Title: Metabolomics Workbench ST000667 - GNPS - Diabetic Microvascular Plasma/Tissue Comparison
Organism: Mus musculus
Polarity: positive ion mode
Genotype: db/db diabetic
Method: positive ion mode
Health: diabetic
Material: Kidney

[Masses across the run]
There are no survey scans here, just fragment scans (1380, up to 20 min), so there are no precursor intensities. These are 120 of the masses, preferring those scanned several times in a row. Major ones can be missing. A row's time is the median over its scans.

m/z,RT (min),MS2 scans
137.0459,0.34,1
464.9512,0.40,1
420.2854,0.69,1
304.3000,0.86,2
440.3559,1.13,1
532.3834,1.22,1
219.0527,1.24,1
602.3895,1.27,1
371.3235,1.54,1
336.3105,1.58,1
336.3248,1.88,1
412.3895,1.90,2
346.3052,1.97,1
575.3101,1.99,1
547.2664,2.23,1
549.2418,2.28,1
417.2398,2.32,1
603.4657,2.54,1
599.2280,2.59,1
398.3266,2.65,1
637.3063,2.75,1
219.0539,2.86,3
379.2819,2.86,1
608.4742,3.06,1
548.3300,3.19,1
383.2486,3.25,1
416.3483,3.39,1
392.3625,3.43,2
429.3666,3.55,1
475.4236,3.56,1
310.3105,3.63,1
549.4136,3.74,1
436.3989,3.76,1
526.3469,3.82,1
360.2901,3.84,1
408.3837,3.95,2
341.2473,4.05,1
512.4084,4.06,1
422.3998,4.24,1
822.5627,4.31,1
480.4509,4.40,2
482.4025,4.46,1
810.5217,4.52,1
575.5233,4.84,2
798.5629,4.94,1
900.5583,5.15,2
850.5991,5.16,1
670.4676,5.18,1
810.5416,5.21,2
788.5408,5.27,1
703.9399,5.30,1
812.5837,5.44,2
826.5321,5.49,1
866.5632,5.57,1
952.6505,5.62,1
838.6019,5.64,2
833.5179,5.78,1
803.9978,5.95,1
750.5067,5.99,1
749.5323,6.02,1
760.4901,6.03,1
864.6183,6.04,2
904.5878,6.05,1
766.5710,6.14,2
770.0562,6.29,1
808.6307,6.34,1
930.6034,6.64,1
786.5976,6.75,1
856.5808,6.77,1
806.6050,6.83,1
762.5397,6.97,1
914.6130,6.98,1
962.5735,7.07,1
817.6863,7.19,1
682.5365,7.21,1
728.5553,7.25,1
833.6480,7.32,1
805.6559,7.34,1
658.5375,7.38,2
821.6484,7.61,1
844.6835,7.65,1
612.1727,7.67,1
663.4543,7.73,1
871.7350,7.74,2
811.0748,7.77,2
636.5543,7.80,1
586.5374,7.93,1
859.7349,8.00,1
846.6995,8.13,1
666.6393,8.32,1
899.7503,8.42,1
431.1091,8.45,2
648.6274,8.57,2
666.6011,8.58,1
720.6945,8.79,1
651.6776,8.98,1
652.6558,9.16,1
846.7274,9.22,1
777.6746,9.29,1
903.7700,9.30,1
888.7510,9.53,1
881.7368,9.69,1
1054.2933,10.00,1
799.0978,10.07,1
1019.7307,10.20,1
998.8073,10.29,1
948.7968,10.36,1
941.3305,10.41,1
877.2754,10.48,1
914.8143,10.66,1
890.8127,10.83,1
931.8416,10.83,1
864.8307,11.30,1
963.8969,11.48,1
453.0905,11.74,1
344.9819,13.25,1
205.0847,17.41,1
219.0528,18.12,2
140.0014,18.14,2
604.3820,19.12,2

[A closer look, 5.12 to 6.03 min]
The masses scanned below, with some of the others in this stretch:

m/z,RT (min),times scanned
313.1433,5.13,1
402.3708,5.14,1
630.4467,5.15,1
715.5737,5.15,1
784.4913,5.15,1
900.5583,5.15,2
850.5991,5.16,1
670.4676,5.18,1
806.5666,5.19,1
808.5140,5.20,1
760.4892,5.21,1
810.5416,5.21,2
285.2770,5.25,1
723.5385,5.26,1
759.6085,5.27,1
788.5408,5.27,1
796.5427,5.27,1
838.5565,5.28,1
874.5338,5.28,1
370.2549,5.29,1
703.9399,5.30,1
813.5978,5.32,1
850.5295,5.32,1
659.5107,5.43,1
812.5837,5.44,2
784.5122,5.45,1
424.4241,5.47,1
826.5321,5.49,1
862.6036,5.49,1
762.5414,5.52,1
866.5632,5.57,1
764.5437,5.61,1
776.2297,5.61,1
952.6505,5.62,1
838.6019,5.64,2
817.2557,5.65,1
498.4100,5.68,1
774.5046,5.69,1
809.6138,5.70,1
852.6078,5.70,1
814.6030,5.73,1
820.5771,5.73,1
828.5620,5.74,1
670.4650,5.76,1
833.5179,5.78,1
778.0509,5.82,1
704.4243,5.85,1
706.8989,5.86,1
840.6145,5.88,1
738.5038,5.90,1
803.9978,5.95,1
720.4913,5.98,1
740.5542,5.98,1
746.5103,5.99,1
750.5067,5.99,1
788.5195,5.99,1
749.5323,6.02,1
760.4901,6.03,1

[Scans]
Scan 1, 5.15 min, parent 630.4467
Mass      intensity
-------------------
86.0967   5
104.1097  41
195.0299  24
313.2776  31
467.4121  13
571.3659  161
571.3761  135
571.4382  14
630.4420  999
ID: Neutral losses: C3H9N to 571.3761. Formula candidates: C34H65NO7P+, score 0.27.

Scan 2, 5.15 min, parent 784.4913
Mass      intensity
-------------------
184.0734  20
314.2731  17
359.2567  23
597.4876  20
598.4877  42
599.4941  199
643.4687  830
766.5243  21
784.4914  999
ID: Level 3: PE 40:10 | C45H70NO8P | [M+H]+.
Peaks: 784.4914: C45H71NO8P+ precursor; 598.4877: C38H64NO4+

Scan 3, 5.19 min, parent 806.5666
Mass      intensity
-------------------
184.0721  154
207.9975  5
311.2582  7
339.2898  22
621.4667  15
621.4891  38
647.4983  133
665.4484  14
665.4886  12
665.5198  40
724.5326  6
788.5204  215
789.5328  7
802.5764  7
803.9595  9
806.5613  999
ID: phosphatidylcholine; PC 38:6; C46H80NO8P; [M+H]+. Only the total of carbons and double bonds is known.
Peaks: 665.5198: C43H69O5+; 621.4667: C37H66O5P+; 339.2898: C21H39O3+

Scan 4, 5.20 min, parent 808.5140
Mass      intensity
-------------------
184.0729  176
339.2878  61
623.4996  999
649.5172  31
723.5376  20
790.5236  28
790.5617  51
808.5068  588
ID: [M+H]+ of PS 38:6, C44H74NO10P (rule-based lipid annotation).
Peaks: 808.5068: C44H75NO10P+ precursor; 339.2878: C21H39O3+

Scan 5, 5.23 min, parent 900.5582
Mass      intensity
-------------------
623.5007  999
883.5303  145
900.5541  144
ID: Likely formula C47H79O13P ([M+NH4]+, ion C47H83NO13P+). Estimated probability 0.90.
Peaks: 900.5541: C47H83NO13P+ precursor; 883.5303: C47H80O13P+

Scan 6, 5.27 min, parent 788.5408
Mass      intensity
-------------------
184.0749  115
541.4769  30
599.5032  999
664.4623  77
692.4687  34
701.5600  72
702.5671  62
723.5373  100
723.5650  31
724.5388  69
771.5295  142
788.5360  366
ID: Lipid: PG 36:4 (C42H75O10P, [M+NH4]+). Sum composition; the individual chains are not resolved.
Peaks: 599.5032: C39H67O4+

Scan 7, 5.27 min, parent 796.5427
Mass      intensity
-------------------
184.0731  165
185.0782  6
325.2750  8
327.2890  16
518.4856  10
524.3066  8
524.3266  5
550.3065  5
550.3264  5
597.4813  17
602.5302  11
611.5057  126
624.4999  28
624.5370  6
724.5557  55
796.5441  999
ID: Best ion formula, uncertain: C44H79NO9P+. Estimated probability 0.52.
Peaks: 796.5441: C44H79NO9P+ precursor; 327.2890: C20H39O3+; 325.2750: C20H37O3+; 184.0731: C5H15NO4P+

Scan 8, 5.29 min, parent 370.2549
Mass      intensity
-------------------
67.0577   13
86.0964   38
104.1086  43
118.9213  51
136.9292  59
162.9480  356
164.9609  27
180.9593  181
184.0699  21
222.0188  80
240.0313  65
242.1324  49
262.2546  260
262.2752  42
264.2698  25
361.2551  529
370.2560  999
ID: Fragments with one fitting formula: 104.1086 C5H14NO+, 86.0964 C5H12N+.

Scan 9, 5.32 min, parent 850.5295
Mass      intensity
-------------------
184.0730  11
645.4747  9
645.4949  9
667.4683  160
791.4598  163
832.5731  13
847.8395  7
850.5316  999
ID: Likely formula C48H78NO8P ([M+Na]+, ion C48H78NNaO8P+). Estimated probability 0.85. Likely class: Glycerophospholipids.
Peaks: 850.5316: C48H78NNaO8P+ precursor; 791.4598: C45H69NaO8P+

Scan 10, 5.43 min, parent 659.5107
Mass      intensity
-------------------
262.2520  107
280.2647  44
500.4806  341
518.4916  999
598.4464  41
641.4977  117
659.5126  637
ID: A weak lead: PE-Cer 34:2;O2, C36H71N2O6P, [M+H]+. Estimated probability 0.52.
Peaks: 659.5126: C36H72N2O6P+ precursor; 518.4916: C34H64NO2+; 280.2647: C18H34NO+; 262.2520: C18H32N+

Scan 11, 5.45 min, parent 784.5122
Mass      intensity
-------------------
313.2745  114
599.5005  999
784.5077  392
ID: Ion formula C42H75NO10P+; adduct and structure open. Estimated probability 1.00.
Peaks: 784.5077: C42H75NO10P+ precursor; 313.2745: C19H37O3+

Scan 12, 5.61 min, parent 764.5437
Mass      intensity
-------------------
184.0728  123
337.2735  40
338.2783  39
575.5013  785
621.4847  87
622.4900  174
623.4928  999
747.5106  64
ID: Level 3: PG 34:2 | C40H75O10P | [M+NH4]+.
Peaks: 623.4928: C37H67O7+; 621.4847: C34H70O7P+

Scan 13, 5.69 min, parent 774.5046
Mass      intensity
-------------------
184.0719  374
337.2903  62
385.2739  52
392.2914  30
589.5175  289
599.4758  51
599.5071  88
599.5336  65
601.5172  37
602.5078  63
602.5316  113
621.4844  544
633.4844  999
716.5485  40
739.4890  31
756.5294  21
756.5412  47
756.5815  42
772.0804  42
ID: Best ion formula, uncertain: C44H73NO8P+.

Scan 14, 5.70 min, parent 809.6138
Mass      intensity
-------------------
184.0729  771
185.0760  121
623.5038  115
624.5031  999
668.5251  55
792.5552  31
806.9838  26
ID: Likely formula C46H82NO7P ([M+NH4]+, ion C46H86N2O7P+). Estimated probability 0.72.
Peaks: 184.0729: C5H15NO4P+

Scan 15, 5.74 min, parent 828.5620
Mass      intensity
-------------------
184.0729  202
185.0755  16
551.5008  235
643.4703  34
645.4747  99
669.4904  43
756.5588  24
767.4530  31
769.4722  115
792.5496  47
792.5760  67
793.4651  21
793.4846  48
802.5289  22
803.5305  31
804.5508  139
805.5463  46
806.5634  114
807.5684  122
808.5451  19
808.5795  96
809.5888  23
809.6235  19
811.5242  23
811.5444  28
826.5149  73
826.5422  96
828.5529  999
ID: Neutral losses: NH3 to 811.5444, 2 H2O to 792.5496.

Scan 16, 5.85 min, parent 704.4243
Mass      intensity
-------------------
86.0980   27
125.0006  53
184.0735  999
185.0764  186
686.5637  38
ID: Precursor ion composition C39H63NO8P+; no structure assigned.
Peaks: 184.0735: C5H15NO4P+; 125.0006: C2H6O4P+

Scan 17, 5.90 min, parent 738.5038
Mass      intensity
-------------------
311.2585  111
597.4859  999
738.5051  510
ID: Ion formula C41H73NO8P+; adduct and structure open.

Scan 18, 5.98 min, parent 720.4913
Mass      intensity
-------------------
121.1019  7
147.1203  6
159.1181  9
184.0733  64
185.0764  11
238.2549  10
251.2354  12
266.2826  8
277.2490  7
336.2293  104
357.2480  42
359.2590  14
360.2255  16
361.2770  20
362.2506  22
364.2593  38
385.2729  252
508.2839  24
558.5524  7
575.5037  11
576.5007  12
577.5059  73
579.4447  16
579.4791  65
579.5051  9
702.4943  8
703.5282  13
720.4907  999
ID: Neutral losses: C2H8NO4P to 579.4791. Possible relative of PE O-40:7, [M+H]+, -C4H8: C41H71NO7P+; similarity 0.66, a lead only.

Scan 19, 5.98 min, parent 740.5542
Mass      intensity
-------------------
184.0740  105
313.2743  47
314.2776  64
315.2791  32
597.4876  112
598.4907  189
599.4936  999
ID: Probably PC O-34:4, C42H78NO7P, as [M+H]+. A better scan would help confirm this. Estimated probability 0.77.
Peaks: 313.2743: C19H37O3+; 184.0740: C5H15NO4P+

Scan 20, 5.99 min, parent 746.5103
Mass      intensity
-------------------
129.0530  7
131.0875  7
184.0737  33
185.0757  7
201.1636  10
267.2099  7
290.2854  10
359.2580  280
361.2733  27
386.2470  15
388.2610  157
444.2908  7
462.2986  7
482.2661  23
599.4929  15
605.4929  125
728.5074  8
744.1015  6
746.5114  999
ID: Ion formula C43H73NO7P+; adduct and structure open. Estimated probability 1.00.
Peaks: 746.5114: C43H73NO7P+ precursor; 482.2661: C25H41NO6P+; 388.2610: C20H39NO4P+; 361.2733: C23H37O3+; 359.2580: C23H35O3+; 184.0737: C5H15NO4P+

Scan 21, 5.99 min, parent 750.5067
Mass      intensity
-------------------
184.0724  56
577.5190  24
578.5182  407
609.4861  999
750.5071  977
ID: Best ion formula, uncertain: C42H73NO8P+. A better scan would help confirm this.

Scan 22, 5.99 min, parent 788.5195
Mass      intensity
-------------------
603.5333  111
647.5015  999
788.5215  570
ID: Ion formula C45H75NO8P+; adduct and structure open.

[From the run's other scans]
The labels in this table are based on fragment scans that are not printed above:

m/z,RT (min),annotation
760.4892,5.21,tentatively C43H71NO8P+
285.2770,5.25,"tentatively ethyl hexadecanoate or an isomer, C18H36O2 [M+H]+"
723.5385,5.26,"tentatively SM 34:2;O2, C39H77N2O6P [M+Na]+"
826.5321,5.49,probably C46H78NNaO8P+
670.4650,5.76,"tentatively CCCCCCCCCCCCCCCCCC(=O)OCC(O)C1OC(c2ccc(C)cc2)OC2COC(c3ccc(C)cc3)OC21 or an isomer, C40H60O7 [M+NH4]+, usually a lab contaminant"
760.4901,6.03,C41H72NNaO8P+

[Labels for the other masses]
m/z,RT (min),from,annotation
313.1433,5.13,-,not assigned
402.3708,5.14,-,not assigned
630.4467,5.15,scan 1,not assigned
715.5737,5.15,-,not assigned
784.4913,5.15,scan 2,"PE 40:10, C45H70NO8P [M+H]+"
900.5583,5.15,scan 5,probably C47H79O13P [M+NH4]+
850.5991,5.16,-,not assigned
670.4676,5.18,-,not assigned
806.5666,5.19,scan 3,"PC 38:6, C46H80NO8P [M+H]+"
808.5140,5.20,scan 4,"PS 38:6, C44H74NO10P [M+H]+"
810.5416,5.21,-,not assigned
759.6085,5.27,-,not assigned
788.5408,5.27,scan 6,"PG 36:4 or its isomer BMP, C42H75O10P [M+NH4]+"
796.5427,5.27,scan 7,tentatively C44H79NO9P+
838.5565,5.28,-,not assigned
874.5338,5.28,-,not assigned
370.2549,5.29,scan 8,not assigned
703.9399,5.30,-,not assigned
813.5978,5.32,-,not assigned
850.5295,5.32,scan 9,probably C48H78NO8P [M+Na]+
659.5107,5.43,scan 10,"tentatively PE-Cer 34:2;O2, C36H71N2O6P [M+H]+"
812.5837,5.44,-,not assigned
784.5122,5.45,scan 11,C42H75NO10P+
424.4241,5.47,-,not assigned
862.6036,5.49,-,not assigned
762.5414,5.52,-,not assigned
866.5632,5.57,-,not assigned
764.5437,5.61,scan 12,"PG 34:2 or its isomer BMP, C40H75O10P [M+NH4]+"
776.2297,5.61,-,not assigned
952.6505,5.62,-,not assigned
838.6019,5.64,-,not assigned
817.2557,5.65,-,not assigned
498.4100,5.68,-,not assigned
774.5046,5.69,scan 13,tentatively C44H73NO8P+
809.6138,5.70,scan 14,probably C46H82NO7P [M+NH4]+
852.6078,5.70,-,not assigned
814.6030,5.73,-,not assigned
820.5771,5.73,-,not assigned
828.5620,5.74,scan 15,not assigned
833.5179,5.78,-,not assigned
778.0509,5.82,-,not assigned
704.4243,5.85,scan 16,C39H63NO8P+
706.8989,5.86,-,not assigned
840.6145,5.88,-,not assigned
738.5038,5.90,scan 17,probably C41H73NO8P+
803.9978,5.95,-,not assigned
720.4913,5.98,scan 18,not assigned
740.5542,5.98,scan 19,"likely PC O-34:4, C42H78NO7P [M+H]+"
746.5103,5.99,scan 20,C43H73NO7P+
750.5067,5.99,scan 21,tentatively C42H73NO8P+
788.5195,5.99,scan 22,probably C45H75NO8P+
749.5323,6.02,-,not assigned